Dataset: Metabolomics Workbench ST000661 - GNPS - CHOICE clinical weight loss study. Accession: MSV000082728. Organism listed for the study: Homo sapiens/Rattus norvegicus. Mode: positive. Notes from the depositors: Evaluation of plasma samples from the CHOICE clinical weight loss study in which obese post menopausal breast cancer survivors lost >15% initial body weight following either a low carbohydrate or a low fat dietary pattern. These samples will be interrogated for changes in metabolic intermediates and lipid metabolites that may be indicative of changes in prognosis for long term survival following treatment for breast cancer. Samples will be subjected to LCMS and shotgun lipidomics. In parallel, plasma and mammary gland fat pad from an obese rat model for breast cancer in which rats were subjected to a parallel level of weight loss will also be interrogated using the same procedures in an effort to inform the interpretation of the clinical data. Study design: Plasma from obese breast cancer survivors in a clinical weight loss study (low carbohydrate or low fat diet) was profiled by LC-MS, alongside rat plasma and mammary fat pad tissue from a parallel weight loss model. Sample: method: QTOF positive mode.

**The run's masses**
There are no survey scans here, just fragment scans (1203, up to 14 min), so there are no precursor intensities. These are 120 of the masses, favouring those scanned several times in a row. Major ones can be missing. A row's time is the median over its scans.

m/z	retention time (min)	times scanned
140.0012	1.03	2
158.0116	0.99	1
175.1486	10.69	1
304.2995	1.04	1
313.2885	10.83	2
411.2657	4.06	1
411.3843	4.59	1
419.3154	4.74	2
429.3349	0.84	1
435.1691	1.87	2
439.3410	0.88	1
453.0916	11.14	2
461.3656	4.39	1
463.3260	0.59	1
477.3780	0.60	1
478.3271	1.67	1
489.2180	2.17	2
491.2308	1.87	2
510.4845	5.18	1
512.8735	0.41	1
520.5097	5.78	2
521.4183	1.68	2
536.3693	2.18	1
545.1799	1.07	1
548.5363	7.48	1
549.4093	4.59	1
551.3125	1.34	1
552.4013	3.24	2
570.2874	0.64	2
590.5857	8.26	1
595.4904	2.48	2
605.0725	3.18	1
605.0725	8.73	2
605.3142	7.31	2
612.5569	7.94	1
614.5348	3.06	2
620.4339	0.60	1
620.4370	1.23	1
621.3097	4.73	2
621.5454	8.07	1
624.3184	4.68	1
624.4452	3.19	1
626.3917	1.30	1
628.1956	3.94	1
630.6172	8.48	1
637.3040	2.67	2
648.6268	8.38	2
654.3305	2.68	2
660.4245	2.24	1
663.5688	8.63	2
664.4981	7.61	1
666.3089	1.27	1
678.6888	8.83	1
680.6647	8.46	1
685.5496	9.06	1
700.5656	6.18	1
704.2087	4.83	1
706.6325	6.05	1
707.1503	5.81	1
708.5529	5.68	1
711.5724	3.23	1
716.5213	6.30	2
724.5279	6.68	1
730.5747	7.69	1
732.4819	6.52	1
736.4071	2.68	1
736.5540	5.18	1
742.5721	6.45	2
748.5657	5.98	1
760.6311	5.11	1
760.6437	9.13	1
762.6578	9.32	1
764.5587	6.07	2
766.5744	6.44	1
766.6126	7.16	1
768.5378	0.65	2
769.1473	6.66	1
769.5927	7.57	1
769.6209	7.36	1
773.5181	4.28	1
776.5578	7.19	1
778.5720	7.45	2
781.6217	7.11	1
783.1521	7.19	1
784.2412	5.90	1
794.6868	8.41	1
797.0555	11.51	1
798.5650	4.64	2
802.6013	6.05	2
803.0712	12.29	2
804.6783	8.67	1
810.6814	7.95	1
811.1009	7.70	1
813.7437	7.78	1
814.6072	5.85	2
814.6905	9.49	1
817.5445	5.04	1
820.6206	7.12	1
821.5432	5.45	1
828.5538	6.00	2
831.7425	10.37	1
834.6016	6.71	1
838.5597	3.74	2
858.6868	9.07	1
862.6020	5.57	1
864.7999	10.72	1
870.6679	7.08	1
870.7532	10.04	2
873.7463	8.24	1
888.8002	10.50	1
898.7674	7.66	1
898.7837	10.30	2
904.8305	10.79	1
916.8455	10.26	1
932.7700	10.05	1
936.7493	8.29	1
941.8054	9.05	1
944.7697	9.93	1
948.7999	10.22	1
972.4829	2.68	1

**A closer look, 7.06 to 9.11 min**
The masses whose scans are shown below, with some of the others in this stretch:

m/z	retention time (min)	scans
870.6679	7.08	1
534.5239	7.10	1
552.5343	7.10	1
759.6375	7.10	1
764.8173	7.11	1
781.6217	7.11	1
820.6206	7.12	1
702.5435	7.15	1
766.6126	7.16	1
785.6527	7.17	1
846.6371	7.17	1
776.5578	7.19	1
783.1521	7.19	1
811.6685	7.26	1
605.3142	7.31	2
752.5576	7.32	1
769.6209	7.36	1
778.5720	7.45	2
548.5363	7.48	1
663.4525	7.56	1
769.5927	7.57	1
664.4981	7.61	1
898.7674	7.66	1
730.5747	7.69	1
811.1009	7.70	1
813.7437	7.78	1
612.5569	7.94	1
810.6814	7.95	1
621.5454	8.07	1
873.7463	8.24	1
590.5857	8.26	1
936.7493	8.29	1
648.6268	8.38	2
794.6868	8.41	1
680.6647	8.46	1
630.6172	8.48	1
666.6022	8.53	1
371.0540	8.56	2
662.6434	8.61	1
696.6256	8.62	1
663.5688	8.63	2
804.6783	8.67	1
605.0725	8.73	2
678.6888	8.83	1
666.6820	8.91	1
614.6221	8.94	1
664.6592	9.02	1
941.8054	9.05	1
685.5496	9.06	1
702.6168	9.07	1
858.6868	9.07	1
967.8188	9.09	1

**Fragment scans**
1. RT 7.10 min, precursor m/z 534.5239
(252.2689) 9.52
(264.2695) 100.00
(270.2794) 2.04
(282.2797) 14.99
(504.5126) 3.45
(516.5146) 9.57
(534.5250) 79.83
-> Composition C35H68NO2+; not identified further. Confidence 1.00. Likely class: Sphingolipids.
Peaks:
  252.2689 C17H34N+
  264.2695 C18H34N+
  282.2797 C18H36NO+
  516.5146 C35H66NO+ (H2O lost)
  534.5250 C35H68NO2+ precursor

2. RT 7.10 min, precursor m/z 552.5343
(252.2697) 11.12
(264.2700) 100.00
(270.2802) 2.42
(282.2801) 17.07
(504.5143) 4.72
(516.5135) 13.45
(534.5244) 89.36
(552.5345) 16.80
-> Fragments are those of a ceramide. Mass fits Cer 18:1;O2/17:0, C35H69NO3, as [M+H]+.
Peaks:
  252.2697 C17H34N+
  264.2700 C18H34N+
  282.2801 C18H36NO+
  504.5143 C34H66NO+ (CH4O2 lost)
  516.5135 C35H66NO+ (2 H2O lost)
  534.5244 C35H68NO2+ (H2O lost)
  552.5345 C35H70NO3+ precursor

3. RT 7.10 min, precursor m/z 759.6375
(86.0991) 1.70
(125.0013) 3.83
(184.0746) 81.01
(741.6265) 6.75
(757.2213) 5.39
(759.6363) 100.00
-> Lipid: SM 38:1;O2 (C43H87N2O6P, [M+H]+). Only the total of carbons and double bonds is known.
Peaks:
  184.0746 C5H15NO4P+
  741.6265 C43H86N2O5P+ (H2O lost)
  759.6363 C43H88N2O6P+ precursor

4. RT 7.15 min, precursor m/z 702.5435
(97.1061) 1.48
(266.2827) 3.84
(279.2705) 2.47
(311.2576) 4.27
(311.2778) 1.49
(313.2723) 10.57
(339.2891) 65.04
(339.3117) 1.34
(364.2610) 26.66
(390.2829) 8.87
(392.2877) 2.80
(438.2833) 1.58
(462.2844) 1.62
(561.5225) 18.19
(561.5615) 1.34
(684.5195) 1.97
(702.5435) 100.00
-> Ion C39H77NO7P+, likely [M+H]+ of C39H76NO7P; structure open. Confidence 0.99.
Peaks:
  311.2576 C19H35O3+
  313.2723 C19H37O3+
  339.2891 C21H39O3+
  364.2610 C18H39NO4P+
  561.5225 C37H69O3+
  702.5435 C39H77NO7P+ precursor

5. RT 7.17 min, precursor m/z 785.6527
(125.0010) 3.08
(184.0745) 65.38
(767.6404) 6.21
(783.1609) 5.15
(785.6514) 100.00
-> sphingomyelin; SM 40:2;O2; C45H89N2O6P; [M+H]+. Sum composition; the individual chains are not resolved.
Peaks:
  125.0010 C2H6O4P+
  184.0745 C5H15NO4P+
  767.6404 C45H88N2O5P+ (H2O lost)
  785.6514 C45H90N2O6P+ precursor

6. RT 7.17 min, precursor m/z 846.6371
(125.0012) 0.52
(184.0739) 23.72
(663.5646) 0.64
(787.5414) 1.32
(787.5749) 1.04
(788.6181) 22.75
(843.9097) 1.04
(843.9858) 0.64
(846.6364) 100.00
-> Level 3: PC O-42:7 | C50H88NO7P | [M+H]+.
Peaks:
  184.0739 C5H15NO4P+
  846.6364 C50H89NO7P+ precursor

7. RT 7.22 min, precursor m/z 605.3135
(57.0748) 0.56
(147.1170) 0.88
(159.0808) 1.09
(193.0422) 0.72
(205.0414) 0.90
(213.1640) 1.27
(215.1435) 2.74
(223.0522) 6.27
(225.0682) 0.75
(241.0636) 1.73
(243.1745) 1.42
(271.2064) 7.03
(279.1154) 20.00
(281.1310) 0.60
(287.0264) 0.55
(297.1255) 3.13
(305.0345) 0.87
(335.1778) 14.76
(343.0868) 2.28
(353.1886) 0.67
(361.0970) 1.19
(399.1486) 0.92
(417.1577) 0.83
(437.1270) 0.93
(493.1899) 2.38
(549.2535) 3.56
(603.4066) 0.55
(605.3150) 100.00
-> Formula C33H50O6P2, ion [M+H]+. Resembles Bis (2,4-di-tert-butylphenyl) pentaerythritol diphosphite (CC(C)(C)c1ccc(OP2OCC3(CO2)COP(Oc2ccc(C(C)(C)C)cc2C(C)(C)C)OC3)c(C(C)(C)C)c1) but not peak for peak; possibly an isomer.
Peaks:
  159.0808 C11H11O+
  213.1640 C16H21+
  215.1435 C15H19O+
  223.0522 C11H12O3P+
  243.1745 C17H23O+
  271.2064 C19H27O+
  279.1154 C15H20O3P+
  335.1778 C19H28O3P+
  605.3150 C33H51O6P2+ precursor

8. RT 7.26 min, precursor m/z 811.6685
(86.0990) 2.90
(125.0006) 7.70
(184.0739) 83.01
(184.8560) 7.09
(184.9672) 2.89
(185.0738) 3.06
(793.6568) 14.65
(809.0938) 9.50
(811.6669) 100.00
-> [M+H]+ of SM 42:3;O2, C47H91N2O6P (rule-based lipid annotation).
Peaks:
  125.0006 C2H6O4P+
  184.0739 C5H15NO4P+
  793.6568 C47H90N2O5P+ (H2O lost)
  811.6669 C47H92N2O6P+ precursor

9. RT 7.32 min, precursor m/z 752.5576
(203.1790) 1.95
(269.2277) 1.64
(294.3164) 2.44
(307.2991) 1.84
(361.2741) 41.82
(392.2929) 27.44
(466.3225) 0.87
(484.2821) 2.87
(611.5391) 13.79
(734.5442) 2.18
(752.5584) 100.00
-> [M+H]+ of PE O-38:5, C43H78NO7P. Confidence 0.99.
Peaks:
  203.1790 C15H23+
  294.3164 C20H40N+
  307.2991 C21H39O+
  361.2741 C23H37O3+
  392.2929 C20H43NO4P+
  484.2821 C25H43NO6P+
  611.5391 C41H71O3+
  752.5584 C43H79NO7P+ precursor

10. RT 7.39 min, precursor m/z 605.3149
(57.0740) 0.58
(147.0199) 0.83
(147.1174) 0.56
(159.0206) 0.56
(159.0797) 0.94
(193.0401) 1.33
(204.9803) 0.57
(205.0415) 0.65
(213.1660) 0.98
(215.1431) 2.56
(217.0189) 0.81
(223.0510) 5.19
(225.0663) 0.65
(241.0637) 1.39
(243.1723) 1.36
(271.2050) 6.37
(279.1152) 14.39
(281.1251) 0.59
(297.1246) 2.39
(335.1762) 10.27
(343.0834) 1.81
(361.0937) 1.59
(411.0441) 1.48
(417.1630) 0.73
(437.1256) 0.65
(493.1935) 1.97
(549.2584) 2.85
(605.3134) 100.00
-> Formula C33H50O6P2, ion [M+H]+. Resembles Bis (2,4-di-tert-butylphenyl) pentaerythritol diphosphite (CC(C)(C)c1ccc(OP2OCC3(CO2)COP(Oc2ccc(C(C)(C)C)cc2C(C)(C)C)OC3)c(C(C)(C)C)c1) but not peak for peak; possibly an isomer.
Peaks:
  159.0797 C11H11O+
  215.1431 C15H19O+
  271.2050 C19H27O+
  279.1152 C15H20O3P+
  605.3134 C33H51O6P2+ precursor

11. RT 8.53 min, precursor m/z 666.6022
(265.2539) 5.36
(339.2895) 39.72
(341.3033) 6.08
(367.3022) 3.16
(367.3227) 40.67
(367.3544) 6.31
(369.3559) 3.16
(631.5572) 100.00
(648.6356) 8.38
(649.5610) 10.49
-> Composition C41H80NO5+; not identified further.

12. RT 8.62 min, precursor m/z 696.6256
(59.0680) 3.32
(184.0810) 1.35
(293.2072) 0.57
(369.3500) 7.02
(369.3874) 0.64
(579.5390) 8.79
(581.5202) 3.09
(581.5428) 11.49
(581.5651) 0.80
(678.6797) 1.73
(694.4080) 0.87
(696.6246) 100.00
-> Best ion formula, uncertain: C44H83NNaO3+. Another ion of the same compound would help confirm this.

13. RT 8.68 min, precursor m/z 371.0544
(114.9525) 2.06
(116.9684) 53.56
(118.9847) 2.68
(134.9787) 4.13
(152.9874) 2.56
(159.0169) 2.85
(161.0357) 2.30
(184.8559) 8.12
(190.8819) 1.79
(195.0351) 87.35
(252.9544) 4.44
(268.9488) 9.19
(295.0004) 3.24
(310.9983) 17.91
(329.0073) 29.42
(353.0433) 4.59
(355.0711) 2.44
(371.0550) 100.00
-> Likely metal adduct ion. Confidence 0.78.

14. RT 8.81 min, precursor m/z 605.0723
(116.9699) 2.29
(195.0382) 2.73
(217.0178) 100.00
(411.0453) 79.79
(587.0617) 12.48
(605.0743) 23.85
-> Formula only (level 4): C22H15F2N8O9P, [M+H]+.
Peaks:
  587.0617 C22H14F2N8O8P+ (H2O lost)
  605.0743 C22H16F2N8O9P+ precursor

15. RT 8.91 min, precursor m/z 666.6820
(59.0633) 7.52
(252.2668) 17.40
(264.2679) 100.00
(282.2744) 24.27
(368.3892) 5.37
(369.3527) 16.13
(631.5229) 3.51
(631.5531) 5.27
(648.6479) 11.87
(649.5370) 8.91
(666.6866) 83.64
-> Likely inorganic or metal-containing ion. A better scan would help confirm this. Confidence 0.76.

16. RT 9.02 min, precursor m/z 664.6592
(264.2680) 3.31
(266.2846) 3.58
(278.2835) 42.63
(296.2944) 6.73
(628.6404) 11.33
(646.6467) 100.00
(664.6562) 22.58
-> Composition C43H86NO3+; not identified further.

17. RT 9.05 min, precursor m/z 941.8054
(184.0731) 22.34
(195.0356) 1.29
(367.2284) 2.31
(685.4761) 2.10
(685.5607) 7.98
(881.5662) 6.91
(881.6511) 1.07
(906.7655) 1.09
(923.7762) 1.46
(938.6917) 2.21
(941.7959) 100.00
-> [M+H]+ of C55H109N2O7P; a weak lead is CCCCCCCCCCCCC=CC(OC(=O)CCCCCCCCCCCCCCC)C(COP(=O)([O-])OCC[N+](C)(C)C)NC(=O)CCCCCCCCCCCCCCCC or something close to it. A better scan would help confirm this. Confidence 0.51.
Peaks:
  184.0731 C5H15NO4P+
  906.7655 C55H105NO6P+ (H2O + NH3 lost)
  941.7959 C55H110N2O7P+ precursor

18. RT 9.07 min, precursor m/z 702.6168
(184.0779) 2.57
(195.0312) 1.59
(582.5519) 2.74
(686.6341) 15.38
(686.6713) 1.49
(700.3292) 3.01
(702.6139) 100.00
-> Best ion formula, uncertain: C43H85KNO3+. Another ion of the same compound would help confirm this.

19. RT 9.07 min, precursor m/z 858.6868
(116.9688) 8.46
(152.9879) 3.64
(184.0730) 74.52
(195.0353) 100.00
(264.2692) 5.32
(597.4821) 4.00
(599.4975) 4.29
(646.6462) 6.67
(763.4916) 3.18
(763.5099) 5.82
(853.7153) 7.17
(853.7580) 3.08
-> A weak lead: PC 41:1, C49H96NO8P, [M+H]+. A better scan would help confirm this. Confidence 0.62.
Peaks:
  184.0730 C5H15NO4P+
  264.2692 C18H34N+

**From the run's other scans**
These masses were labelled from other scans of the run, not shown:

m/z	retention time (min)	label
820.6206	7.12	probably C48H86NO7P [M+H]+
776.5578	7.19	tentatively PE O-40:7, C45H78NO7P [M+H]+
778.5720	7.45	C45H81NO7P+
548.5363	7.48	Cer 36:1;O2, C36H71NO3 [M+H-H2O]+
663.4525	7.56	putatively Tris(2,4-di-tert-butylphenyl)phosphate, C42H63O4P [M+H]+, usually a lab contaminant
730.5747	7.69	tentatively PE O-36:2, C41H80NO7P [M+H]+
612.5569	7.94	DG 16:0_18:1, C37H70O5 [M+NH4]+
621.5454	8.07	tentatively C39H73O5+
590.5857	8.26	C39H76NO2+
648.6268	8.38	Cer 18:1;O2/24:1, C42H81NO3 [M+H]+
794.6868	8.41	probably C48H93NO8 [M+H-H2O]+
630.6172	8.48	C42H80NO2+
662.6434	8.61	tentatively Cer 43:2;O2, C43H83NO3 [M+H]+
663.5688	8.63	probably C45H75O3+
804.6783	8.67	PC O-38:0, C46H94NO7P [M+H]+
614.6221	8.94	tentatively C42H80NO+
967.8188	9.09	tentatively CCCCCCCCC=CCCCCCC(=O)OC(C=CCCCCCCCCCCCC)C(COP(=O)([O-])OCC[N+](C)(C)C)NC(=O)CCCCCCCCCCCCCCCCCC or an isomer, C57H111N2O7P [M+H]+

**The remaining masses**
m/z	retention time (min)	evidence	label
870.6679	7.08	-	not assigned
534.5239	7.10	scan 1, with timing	probably [M+H-H2O]+ of the molecule that gives 552.5343 (Cer 18:1;O2/17:0)
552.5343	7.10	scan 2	Cer 18:1;O2/17:0, C35H69NO3 [M+H]+
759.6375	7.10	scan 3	SM 38:1;O2, C43H87N2O6P [M+H]+
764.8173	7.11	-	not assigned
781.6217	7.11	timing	probably [M+Na]+ of the molecule that gives 759.6375 (SM 38:1;O2)
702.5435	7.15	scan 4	probably C39H76NO7P [M+H]+
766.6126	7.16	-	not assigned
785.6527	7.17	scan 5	SM 40:2;O2, C45H89N2O6P [M+H]+
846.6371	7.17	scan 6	PC O-42:7, C50H88NO7P [M+H]+
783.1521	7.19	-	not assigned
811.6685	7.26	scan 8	SM 42:3;O2, C47H91N2O6P [M+H]+
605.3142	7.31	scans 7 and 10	tentatively Bis (2,4-di-tert-butylphenyl) pentaerythritol diphosphite or an isomer, C33H50O6P2 [M+H]+, usually a lab contaminant
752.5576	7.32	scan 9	PE O-38:5, C43H78NO7P [M+H]+
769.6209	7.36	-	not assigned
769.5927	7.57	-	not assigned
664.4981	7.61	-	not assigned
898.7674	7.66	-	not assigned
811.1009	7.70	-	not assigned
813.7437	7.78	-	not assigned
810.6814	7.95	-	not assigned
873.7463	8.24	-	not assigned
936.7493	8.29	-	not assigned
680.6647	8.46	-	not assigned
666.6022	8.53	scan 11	probably C41H80NO5+
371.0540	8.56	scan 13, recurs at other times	probably a metal adduct ion (perhaps background, or a peak's tail)
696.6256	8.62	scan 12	tentatively C44H83NNaO3+
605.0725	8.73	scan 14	probably C22H15F2N8O9P [M+H]+
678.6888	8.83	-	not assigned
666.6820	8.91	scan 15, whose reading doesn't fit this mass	not assigned
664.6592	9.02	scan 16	probably C43H86NO3+
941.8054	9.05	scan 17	tentatively CCCCCCCCCCCCC=CC(OC(=O)CCCCCCCCCCCCCCC)C(COP(=O)([O-])OCC[N+](C)(C)C)NC(=O)CCCCCCCCCCCCCCCC or an isomer, C55H109N2O7P [M+H]+
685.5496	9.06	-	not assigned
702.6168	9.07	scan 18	tentatively C43H85KNO3+
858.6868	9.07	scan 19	tentatively PC 41:1, C49H96NO8P [M+H]+

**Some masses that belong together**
- At 7.10 min, 2 masses probably come from one molecule, Cer 18:1;O2/17:0 (C35H69NO3): 552.5343 [M+H]+ and 534.5239 [M+H-H2O]+.
- At 7.10 min, 2 masses probably come from one molecule, SM 38:1;O2 (C43H87N2O6P): 759.6375 [M+H]+ and 781.6217 [M+Na]+.